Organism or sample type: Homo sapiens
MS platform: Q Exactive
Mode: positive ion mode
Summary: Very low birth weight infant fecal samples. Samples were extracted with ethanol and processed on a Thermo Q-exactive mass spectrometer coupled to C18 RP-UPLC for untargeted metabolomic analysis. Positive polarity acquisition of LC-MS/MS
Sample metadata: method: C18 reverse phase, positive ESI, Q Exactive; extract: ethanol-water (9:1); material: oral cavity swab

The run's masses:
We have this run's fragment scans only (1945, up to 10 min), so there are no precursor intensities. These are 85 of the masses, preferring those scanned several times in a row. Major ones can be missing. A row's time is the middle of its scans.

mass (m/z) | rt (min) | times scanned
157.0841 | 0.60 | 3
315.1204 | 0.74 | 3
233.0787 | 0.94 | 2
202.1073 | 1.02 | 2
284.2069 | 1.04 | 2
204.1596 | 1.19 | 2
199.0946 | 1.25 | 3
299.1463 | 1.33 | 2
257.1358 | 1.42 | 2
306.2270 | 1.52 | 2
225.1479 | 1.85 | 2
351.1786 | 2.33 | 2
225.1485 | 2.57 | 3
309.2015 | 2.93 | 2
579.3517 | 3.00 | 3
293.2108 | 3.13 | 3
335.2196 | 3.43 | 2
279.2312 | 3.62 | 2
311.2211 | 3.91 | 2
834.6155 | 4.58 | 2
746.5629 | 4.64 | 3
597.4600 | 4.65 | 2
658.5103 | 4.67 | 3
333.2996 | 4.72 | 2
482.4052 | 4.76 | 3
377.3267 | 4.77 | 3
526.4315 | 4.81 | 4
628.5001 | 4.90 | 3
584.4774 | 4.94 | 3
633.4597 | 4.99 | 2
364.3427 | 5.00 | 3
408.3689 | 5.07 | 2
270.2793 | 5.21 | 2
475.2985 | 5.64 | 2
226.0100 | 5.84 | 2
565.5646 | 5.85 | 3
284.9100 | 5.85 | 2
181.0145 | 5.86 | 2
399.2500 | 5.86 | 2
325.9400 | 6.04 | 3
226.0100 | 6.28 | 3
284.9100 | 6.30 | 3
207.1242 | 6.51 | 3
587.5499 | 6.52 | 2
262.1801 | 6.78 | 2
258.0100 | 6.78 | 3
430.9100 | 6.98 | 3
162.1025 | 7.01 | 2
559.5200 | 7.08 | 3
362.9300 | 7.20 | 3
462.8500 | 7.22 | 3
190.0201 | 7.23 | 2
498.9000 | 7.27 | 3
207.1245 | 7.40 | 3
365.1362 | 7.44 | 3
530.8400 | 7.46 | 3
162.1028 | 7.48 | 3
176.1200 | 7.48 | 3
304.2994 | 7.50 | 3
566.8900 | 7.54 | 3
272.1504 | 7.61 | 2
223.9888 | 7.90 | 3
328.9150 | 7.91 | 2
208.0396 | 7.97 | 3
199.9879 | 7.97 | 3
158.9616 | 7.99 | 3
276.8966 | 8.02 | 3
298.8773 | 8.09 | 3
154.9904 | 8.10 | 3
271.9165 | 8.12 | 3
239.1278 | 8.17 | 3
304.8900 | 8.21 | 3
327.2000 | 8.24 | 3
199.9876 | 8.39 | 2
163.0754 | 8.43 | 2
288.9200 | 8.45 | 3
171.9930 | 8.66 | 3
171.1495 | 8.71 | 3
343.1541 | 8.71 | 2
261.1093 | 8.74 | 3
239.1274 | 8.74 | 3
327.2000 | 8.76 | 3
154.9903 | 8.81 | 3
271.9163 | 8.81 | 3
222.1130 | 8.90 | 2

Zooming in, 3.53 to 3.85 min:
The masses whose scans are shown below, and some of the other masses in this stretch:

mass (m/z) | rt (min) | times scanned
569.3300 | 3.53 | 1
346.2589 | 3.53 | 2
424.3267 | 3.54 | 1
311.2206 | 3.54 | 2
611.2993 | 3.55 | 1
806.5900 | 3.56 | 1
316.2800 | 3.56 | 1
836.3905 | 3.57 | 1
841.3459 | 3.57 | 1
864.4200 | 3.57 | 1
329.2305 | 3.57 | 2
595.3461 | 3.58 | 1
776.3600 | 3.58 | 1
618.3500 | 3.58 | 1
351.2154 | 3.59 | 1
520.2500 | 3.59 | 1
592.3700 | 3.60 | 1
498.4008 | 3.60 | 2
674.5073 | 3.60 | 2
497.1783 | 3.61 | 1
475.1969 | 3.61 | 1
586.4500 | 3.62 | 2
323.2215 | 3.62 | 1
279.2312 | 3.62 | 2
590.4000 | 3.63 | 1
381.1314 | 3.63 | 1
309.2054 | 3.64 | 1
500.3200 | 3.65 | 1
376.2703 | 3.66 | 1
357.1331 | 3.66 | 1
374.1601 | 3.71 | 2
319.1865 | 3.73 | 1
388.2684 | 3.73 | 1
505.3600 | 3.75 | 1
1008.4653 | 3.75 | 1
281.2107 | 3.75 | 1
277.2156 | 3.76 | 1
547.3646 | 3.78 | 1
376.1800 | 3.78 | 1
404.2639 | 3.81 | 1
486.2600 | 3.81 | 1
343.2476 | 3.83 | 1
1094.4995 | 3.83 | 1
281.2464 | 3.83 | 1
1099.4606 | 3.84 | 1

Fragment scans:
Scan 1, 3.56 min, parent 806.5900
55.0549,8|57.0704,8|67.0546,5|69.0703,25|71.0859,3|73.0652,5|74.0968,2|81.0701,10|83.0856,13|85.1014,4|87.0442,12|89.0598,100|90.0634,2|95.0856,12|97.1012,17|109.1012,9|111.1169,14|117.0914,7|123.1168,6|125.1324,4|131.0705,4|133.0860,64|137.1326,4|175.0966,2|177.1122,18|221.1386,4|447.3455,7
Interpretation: Best ion formula, uncertain: C39H84NO15+. A better scan would help confirm this. Confidence 0.66.
Peak formulas, by exact mass:
  55.0549 C4H7+
  57.0704 C4H9+
  67.0546 C5H7+
  69.0703 C5H9+
  73.0652 C4H9O+
  81.0701 C6H9+
  83.0856 C6H11+
  87.0442 C4H7O2+
  89.0598 C4H9O2+
  95.0856 C7H11+
  97.1012 C7H13+
  109.1012 C8H13+
  111.1169 C8H15+
  117.0914 C6H13O2+
  123.1168 C9H15+
  125.1324 C9H17+
  131.0705 C6H11O3+
  133.0860 C6H13O3+
  177.1122 C8H17O4+
  221.1386 C10H21O5+

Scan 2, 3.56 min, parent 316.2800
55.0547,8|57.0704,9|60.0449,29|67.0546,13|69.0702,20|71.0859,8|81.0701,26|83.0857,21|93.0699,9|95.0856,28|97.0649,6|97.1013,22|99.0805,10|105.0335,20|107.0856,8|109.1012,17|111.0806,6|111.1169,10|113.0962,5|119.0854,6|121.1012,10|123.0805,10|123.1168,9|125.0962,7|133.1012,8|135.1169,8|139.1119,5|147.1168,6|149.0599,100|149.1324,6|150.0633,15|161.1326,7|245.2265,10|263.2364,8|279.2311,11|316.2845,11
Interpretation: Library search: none. Formula: undetermined. Fragments with one fitting formula: 111.1169 C8H15+, 109.1012 C8H13+, 107.0856 C8H11+, 97.1013 C7H13+, 95.0856 C7H11+, 93.0699 C7H9+, 83.0857 C6H11+, 81.0701 C6H9+, 71.0859 C5H11+, 69.0702 C5H9+, 67.0546 C5H7+, 60.0449 C2H6NO+, 57.0704 C4H9+, 55.0547 C4H7+.

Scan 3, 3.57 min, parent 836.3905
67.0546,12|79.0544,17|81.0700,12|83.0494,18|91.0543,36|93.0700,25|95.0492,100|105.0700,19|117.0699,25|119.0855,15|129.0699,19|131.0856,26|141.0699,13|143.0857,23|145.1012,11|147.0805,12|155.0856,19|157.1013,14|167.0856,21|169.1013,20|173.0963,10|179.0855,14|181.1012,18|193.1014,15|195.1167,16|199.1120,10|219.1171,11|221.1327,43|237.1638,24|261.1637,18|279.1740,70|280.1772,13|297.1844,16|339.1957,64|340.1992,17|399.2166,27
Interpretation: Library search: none. Formula: undetermined. Fragments with one fitting formula: 169.1013 C13H13+, 157.1013 C12H13+, 155.0856 C12H11+, 145.1012 C11H13+, 143.0857 C11H11+, 141.0699 C11H9+, 131.0856 C10H11+, 129.0699 C10H9+, 119.0855 C9H11+, 117.0699 C9H9+, 105.0700 C8H9+, 93.0700 C7H9+, 91.0543 C7H7+, 81.0700 C6H9+, 79.0544 C6H7+, 67.0546 C5H7+.

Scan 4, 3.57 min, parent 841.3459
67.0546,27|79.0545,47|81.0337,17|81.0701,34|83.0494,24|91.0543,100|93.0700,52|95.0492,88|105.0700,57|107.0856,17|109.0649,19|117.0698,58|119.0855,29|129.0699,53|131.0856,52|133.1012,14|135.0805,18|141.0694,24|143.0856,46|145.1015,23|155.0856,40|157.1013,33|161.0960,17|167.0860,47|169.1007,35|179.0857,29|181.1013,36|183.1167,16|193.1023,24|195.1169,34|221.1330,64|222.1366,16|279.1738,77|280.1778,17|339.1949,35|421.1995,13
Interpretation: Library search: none. Formula: undetermined. Fragments with one fitting formula: 157.1013 C12H13+, 155.0856 C12H11+, 145.1015 C11H13+, 143.0856 C11H11+, 133.1012 C10H13+, 131.0856 C10H11+, 129.0699 C10H9+, 119.0855 C9H11+, 117.0698 C9H9+, 107.0856 C8H11+, 105.0700 C8H9+, 93.0700 C7H9+, 91.0543 C7H7+, 81.0701 C6H9+, 79.0545 C6H7+, 67.0546 C5H7+.

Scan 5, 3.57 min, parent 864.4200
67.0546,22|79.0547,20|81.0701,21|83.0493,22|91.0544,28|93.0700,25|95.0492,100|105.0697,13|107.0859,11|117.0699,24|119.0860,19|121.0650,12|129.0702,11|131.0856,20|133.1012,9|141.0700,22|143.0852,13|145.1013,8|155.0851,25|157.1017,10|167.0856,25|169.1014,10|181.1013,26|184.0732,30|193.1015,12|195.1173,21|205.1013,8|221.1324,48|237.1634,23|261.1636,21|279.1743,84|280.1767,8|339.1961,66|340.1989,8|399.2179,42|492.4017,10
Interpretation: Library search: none. Formula: undetermined. Fragments with one fitting formula: 169.1014 C13H13+, 157.1017 C12H13+, 145.1013 C11H13+, 143.0852 C11H11+, 141.0700 C11H9+, 133.1012 C10H13+, 131.0856 C10H11+, 129.0702 C10H9+, 119.0860 C9H11+, 117.0699 C9H9+, 107.0859 C8H11+, 105.0697 C8H9+, 93.0700 C7H9+, 91.0544 C7H7+, 81.0701 C6H9+, 79.0547 C6H7+, 67.0546 C5H7+.

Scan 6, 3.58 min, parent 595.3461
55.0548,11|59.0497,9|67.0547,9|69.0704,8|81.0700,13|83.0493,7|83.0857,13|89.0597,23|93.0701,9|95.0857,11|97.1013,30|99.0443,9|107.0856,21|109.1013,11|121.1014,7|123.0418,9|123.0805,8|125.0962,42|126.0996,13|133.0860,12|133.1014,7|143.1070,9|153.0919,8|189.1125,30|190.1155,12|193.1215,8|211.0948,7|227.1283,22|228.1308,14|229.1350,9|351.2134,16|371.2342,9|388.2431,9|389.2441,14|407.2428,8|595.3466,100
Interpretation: Best ion formula, uncertain: C32H51O10+. A better scan would help confirm this. Confidence 0.70.
Peak formulas, by exact mass:
  55.0548 C4H7+
  59.0497 C3H7O+
  67.0547 C5H7+
  69.0704 C5H9+
  81.0700 C6H9+
  83.0493 C5H7O+
  83.0857 C6H11+
  89.0597 C4H9O2+
  93.0701 C7H9+
  95.0857 C7H11+
  97.1013 C7H13+
  99.0443 C5H7O2+
  107.0856 C8H11+
  109.1013 C8H13+
  121.1014 C9H13+
  123.0805 C8H11O+
  125.0962 C8H13O+
  133.0860 C6H13O3+
  133.1014 C10H13+
  143.1070 C8H15O2+
  153.0919 C9H13O2+
  189.1125 C9H17O4+
  193.1215 C12H17O2+
  227.1283 C12H19O4+
  407.2428 C23H35O6+
  595.3466 precursor

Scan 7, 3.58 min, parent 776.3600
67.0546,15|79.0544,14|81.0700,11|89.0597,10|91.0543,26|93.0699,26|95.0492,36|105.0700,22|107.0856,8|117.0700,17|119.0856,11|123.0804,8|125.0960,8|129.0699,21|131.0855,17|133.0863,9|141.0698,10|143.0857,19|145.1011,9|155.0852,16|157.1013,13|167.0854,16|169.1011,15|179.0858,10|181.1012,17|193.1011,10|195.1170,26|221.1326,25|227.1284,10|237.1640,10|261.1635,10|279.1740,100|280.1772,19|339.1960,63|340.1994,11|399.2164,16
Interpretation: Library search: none. Formula: undetermined. Fragments with one fitting formula: 169.1011 C13H13+, 157.1013 C12H13+, 145.1011 C11H13+, 143.0857 C11H11+, 141.0698 C11H9+, 131.0855 C10H11+, 129.0699 C10H9+, 119.0856 C9H11+, 117.0700 C9H9+, 107.0856 C8H11+, 105.0700 C8H9+, 93.0699 C7H9+, 91.0543 C7H7+, 89.0597 C4H9O2+, 81.0700 C6H9+, 79.0544 C6H7+, 67.0546 C5H7+.

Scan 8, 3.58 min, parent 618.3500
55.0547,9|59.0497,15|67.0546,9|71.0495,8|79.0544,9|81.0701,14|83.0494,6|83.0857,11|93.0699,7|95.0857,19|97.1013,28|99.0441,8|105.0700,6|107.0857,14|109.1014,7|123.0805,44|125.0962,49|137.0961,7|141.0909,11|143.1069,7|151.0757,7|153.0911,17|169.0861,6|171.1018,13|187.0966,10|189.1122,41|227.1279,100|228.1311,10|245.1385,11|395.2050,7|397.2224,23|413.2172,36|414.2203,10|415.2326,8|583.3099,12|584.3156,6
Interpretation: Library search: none. Ranked ion formulas (unconfirmed): C30H52NO12+, score 0.21. Precursor loses H2O + NH3 to 583.3099. Fragments with one fitting formula: 109.1014 C8H13+, 107.0857 C8H11+, 105.0700 C8H9+, 97.1013 C7H13+, 95.0857 C7H11+, 93.0699 C7H9+, 83.0857 C6H11+, 81.0701 C6H9+, 79.0544 C6H7+, 67.0546 C5H7+, 59.0497 C3H7O+, 55.0547 C4H7+.

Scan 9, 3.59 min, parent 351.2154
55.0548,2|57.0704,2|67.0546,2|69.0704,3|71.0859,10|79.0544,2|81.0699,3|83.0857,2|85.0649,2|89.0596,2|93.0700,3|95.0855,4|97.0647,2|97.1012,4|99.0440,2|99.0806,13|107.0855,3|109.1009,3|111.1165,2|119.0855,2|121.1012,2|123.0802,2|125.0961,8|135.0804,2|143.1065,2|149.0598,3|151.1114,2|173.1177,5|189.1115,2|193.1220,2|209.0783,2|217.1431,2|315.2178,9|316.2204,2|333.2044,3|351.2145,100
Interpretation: Best ion formula, uncertain: C20H31O5+. A better scan would help confirm this. Confidence 0.88.
Peak formulas, by exact mass:
  55.0548 C4H7+
  57.0704 C4H9+
  67.0546 C5H7+
  69.0704 C5H9+
  71.0859 C5H11+
  79.0544 C6H7+
  81.0699 C6H9+
  83.0857 C6H11+
  85.0649 C5H9O+
  93.0700 C7H9+
  95.0855 C7H11+
  97.0647 C6H9O+
  97.1012 C7H13+
  99.0440 C5H7O2+
  99.0806 C6H11O+
  107.0855 C8H11+
  109.1009 C8H13+
  111.1165 C8H15+
  119.0855 C9H11+
  121.1012 C9H13+
  123.0802 C8H11O+
  125.0961 C8H13O+
  135.0804 C9H11O+
  143.1065 C8H15O2+
  149.0598 C9H9O2+
  151.1114 C10H15O+
  173.1177 C9H17O3+
  189.1115 C9H17O4+
  193.1220 C12H17O2+
  217.1431 C11H21O4+
  333.2044 C20H29O4+
  351.2145 precursor

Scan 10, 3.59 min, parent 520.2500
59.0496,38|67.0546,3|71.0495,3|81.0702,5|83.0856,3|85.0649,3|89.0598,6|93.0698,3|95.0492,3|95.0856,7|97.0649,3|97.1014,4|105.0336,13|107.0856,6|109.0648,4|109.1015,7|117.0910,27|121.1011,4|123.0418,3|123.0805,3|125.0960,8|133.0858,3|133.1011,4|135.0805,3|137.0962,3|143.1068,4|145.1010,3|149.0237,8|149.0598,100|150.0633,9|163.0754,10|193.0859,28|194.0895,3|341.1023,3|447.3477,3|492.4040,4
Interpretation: Best ion formula, uncertain: C27H38NO9+. Confidence 0.56.
Peak formulas, by exact mass:
  59.0496 C3H7O+
  81.0702 C6H9+
  89.0598 C4H9O2+
  95.0856 C7H11+
  105.0336 C7H5O+
  107.0856 C8H11+
  109.1015 C8H13+
  117.0910 C6H13O2+
  125.0960 C8H13O+
  133.1011 C10H13+
  143.1068 C8H15O2+
  149.0237 C8H5O3+
  149.0598 C9H9O2+
  163.0754 C10H11O2+
  193.0859 C11H13O3+

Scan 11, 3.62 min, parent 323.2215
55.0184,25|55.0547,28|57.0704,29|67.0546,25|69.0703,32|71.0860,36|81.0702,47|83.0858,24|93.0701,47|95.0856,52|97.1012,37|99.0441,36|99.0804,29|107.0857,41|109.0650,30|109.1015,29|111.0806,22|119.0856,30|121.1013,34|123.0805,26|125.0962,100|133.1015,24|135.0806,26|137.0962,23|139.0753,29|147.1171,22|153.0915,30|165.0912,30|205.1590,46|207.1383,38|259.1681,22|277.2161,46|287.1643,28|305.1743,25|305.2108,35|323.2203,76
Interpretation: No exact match. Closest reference: FA 18:3;O2 ([M+H-H2O]+ 293.2111), shifted by +30.0106 (+CH2O). Ion formula C19H31O4+. The link is tentative.
Peak formulas, by exact mass:
  55.0184 C3H3O+
  55.0547 C4H7+
  67.0546 C5H7+
  69.0703 C5H9+
  81.0702 C6H9+
  83.0858 C6H11+
  93.0701 C7H9+
  95.0856 C7H11+
  97.1012 C7H13+
  99.0441 C5H7O2+
  99.0804 C6H11O+
  107.0857 C8H11+
  109.0650 C7H9O+
  109.1015 C8H13+
  111.0806 C7H11O+
  119.0856 C9H11+
  121.1013 C9H13+
  123.0805 C8H11O+
  125.0962 C8H13O+
  133.1015 C10H13+
  135.0806 C9H11O+
  137.0962 C9H13O+
  139.0753 C8H11O2+
  147.1171 C11H15+
  153.0915 C9H13O2+
  165.0912 C10H13O2+
  207.1383 C13H19O2+
  305.2108 C19H29O3+
  323.2203 precursor

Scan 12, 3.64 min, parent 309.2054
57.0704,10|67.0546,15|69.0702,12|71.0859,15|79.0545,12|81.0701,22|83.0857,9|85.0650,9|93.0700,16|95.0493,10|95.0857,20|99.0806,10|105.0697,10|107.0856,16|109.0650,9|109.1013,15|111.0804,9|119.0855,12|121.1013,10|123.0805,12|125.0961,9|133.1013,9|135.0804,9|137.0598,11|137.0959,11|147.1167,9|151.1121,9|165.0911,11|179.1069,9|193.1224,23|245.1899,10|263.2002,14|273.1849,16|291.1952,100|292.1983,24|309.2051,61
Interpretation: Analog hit: FA 18:2;O3 | [M+H-2H2O]+ | delta +15.9949 | +O. Ion formula C18H29O4+. Treat the relationship as a lead only.
Peak formulas, by exact mass:
  67.0546 C5H7+
  69.0702 C5H9+
  79.0545 C6H7+
  81.0701 C6H9+
  83.0857 C6H11+
  85.0650 C5H9O+
  93.0700 C7H9+
  95.0493 C6H7O+
  95.0857 C7H11+
  99.0806 C6H11O+
  105.0697 C8H9+
  107.0856 C8H11+
  109.0650 C7H9O+
  109.1013 C8H13+
  111.0804 C7H11O+
  119.0855 C9H11+
  121.1013 C9H13+
  123.0805 C8H11O+
  125.0961 C8H13O+
  133.1013 C10H13+
  135.0804 C9H11O+
  137.0598 C8H9O2+
  137.0959 C9H13O+
  147.1167 C11H15+
  151.1121 C10H15O+
  165.0911 C10H13O2+
  179.1069 C11H15O2+
  245.1899 C17H25O+
  263.2002 C17H27O2+
  273.1849 C18H25O2+
  291.1952 C18H27O3+
  309.2051 precursor

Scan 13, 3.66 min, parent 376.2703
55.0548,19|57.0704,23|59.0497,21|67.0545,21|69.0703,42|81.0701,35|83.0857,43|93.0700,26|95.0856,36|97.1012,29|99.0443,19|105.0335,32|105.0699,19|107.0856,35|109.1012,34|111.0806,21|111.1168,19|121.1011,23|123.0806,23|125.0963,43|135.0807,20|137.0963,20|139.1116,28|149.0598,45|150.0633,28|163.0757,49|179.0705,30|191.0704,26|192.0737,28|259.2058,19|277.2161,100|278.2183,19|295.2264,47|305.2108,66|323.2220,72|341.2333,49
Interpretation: C19H38NO6+; most likely C19H34O6 as [M+NH4]+. No structure assigned. Confidence 0.99.
Peak formulas, by exact mass:
  55.0548 C4H7+
  57.0704 C4H9+
  59.0497 C3H7O+
  67.0545 C5H7+
  69.0703 C5H9+
  81.0701 C6H9+
  83.0857 C6H11+
  93.0700 C7H9+
  95.0856 C7H11+
  97.1012 C7H13+
  99.0443 C5H7O2+
  105.0335 C7H5O+
  105.0699 C8H9+
  107.0856 C8H11+
  109.1012 C8H13+
  111.0806 C7H11O+
  111.1168 C8H15+
  121.1011 C9H13+
  123.0806 C8H11O+
  125.0963 C8H13O+
  135.0807 C9H11O+
  137.0963 C9H13O+
  139.1116 C9H15O+
  149.0598 C9H9O2+
  163.0757 C10H11O2+
  179.0705 C10H11O3+
  191.0704 C11H11O3+
  259.2058 C18H27O+
  277.2161 C18H29O2+
  295.2264 C18H31O3+
  305.2108 C19H29O3+
  323.2220 C19H31O4+
  341.2333 C19H33O5+

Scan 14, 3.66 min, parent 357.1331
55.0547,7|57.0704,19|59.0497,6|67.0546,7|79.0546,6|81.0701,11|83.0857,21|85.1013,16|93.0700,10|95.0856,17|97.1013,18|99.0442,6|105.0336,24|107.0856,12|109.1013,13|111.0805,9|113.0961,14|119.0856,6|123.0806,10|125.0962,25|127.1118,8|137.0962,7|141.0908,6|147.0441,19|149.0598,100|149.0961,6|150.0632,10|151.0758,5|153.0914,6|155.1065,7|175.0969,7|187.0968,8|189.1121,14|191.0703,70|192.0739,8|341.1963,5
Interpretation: C20H21O6+; most likely C20H20O6 as [M+H]+. No structure assigned. Confidence 0.93.
Peak formulas, by exact mass:
  55.0547 C4H7+
  57.0704 C4H9+
  59.0497 C3H7O+
  67.0546 C5H7+
  79.0546 C6H7+
  81.0701 C6H9+
  83.0857 C6H11+
  85.1013 C6H13+
  93.0700 C7H9+
  95.0856 C7H11+
  97.1013 C7H13+
  99.0442 C5H7O2+
  105.0336 C7H5O+
  107.0856 C8H11+
  109.1013 C8H13+
  111.0805 C7H11O+
  113.0961 C7H13O+
  119.0856 C9H11+
  123.0806 C8H11O+
  125.0962 C8H13O+
  127.1118 C8H15O+
  137.0962 C9H13O+
  141.0908 C8H13O2+
  147.0441 C9H7O2+
  149.0598 C9H9O2+
  149.0961 C10H13O+
  151.0758 C9H11O2+
  153.0914 C9H13O2+
  155.1065 C9H15O2+
  175.0969 C8H15O4+
  187.0968 C9H15O4+
  191.0703 C11H11O3+

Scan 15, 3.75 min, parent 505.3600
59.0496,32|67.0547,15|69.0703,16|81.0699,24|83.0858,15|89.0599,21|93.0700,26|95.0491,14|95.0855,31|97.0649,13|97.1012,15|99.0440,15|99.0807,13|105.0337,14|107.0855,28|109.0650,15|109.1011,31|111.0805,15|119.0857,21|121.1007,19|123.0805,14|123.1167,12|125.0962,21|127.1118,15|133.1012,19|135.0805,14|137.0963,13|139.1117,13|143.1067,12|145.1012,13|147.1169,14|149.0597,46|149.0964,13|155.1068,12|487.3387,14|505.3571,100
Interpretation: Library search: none. Formula: undetermined. Fragments with one fitting formula: 147.1169 C11H15+, 145.1012 C11H13+, 133.1012 C10H13+, 123.1167 C9H15+, 119.0857 C9H11+, 109.1011 C8H13+, 107.0855 C8H11+, 97.1012 C7H13+, 95.0855 C7H11+, 93.0700 C7H9+, 89.0599 C4H9O2+, 83.0858 C6H11+, 81.0699 C6H9+, 69.0703 C5H9+, 67.0547 C5H7+, 59.0496 C3H7O+.

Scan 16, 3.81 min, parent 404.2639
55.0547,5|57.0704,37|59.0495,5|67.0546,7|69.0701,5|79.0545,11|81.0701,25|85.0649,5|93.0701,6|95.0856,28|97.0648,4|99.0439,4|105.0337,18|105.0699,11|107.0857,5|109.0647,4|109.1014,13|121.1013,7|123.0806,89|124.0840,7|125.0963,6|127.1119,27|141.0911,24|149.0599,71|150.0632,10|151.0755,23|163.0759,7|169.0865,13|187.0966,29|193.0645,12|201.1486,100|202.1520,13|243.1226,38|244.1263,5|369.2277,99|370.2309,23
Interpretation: C20H38NO7+; most likely C20H34O7 as [M+NH4]+. No structure assigned. Confidence 0.80.
Peak formulas, by exact mass:
  55.0547 C4H7+
  57.0704 C4H9+
  59.0495 C3H7O+
  67.0546 C5H7+
  69.0701 C5H9+
  79.0545 C6H7+
  81.0701 C6H9+
  85.0649 C5H9O+
  93.0701 C7H9+
  95.0856 C7H11+
  97.0648 C6H9O+
  99.0439 C5H7O2+
  105.0337 C7H5O+
  105.0699 C8H9+
  107.0857 C8H11+
  109.0647 C7H9O+
  109.1014 C8H13+
  121.1013 C9H13+
  123.0806 C8H11O+
  125.0963 C8H13O+
  127.1119 C8H15O+
  141.0911 C8H13O2+
  149.0599 C9H9O2+
  151.0755 C9H11O2+
  163.0759 C10H11O2+
  169.0865 C9H13O3+
  187.0966 C9H15O4+
  193.0645 C14H9O+
  201.1486 C11H21O3+
  243.1226 C12H19O5+
  369.2277 C20H33O6+

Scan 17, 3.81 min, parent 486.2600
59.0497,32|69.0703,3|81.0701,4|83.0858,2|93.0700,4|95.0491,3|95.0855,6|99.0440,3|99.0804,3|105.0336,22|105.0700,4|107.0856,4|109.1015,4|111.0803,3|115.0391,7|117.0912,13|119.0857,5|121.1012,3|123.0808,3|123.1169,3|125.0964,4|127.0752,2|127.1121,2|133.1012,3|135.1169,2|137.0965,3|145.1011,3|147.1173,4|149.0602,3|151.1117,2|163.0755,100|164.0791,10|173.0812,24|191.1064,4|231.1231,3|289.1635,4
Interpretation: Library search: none. Ranked ion formulas (unconfirmed): C24H41NO7P+, score 0.24. Fragments with one fitting formula: 119.0857 C9H11+, 115.0391 C5H7O3+, 95.0855 C7H11+, 59.0497 C3H7O+.

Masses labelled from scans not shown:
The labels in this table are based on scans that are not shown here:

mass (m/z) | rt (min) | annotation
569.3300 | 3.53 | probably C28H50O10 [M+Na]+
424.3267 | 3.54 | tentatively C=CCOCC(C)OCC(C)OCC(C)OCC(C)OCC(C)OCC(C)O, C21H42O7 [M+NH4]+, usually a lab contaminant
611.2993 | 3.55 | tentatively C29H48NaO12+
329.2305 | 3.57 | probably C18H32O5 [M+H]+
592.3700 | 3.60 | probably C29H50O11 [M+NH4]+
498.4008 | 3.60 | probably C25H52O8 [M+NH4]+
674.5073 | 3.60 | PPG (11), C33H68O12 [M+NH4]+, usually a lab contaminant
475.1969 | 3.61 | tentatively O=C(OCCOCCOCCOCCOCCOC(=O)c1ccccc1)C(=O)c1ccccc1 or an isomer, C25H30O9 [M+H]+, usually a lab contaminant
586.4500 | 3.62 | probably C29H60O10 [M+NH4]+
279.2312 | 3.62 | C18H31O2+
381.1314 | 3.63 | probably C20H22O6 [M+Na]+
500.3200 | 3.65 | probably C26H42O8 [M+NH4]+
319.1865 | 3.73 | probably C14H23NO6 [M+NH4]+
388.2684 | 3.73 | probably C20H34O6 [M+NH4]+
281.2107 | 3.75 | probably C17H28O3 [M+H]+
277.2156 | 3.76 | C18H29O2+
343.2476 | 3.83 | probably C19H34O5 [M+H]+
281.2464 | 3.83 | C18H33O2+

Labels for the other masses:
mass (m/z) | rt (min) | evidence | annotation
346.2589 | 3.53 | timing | probably [M+NH4]+ of the molecule that gives 329.2305 (C18H32O5)
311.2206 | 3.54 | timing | probably [M+H-H2O]+ of the molecule that gives 329.2305 (C18H32O5)
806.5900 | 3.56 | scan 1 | tentatively C39H84NO15+
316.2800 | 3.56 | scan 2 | unlabelled
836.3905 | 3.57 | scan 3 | unlabelled
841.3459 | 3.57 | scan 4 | unlabelled
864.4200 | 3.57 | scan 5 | unlabelled
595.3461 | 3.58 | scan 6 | tentatively C32H51O10+
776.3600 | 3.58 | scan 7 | unlabelled
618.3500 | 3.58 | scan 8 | unlabelled
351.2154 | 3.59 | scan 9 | tentatively C20H31O5+
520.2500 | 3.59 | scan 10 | tentatively C27H38NO9+
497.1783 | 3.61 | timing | probably [M+Na]+ of the molecule that gives 475.1969 (C25H30O9), usually a lab contaminant
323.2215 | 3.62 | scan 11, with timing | probably [M+H-2H2O]+ of the molecule that gives 376.2703 (C19H34O6)
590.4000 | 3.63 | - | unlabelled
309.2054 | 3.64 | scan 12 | C18H29O4+
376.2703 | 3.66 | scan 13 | probably C19H34O6 [M+NH4]+
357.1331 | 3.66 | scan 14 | probably C20H20O6 [M+H]+
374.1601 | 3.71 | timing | probably [M+NH4]+ of the molecule that gives 357.1331 (C20H20O6)
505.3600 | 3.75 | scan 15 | unlabelled
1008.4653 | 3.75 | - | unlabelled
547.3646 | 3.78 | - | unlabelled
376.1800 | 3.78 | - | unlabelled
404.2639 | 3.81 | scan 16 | probably C20H34O7 [M+NH4]+
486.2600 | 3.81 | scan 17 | unlabelled
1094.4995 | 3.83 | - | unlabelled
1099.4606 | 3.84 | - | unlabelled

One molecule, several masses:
- At 3.57 min, 3 masses probably come from one molecule, C18H32O5: 329.2305 [M+H]+, 346.2589 [M+NH4]+ and 311.2206 [M+H-H2O]+.
- At 3.61 min, 2 masses probably come from one molecule, tentatively O=C(OCCOCCOCCOCCOCCOC(=O)c1ccccc1)C(=O)c1ccccc1 or an isomer (C25H30O9), usually a lab contaminant: 475.1969 [M+H]+ and 497.1783 [M+Na]+.
- At 3.66 min, 2 masses probably come from one molecule, C19H34O6: 376.2703 [M+NH4]+ and 323.2215 [M+H-2H2O]+.
- At 3.66 min, 2 masses probably come from one molecule, C20H20O6: 357.1331 [M+H]+ and 374.1601 [M+NH4]+.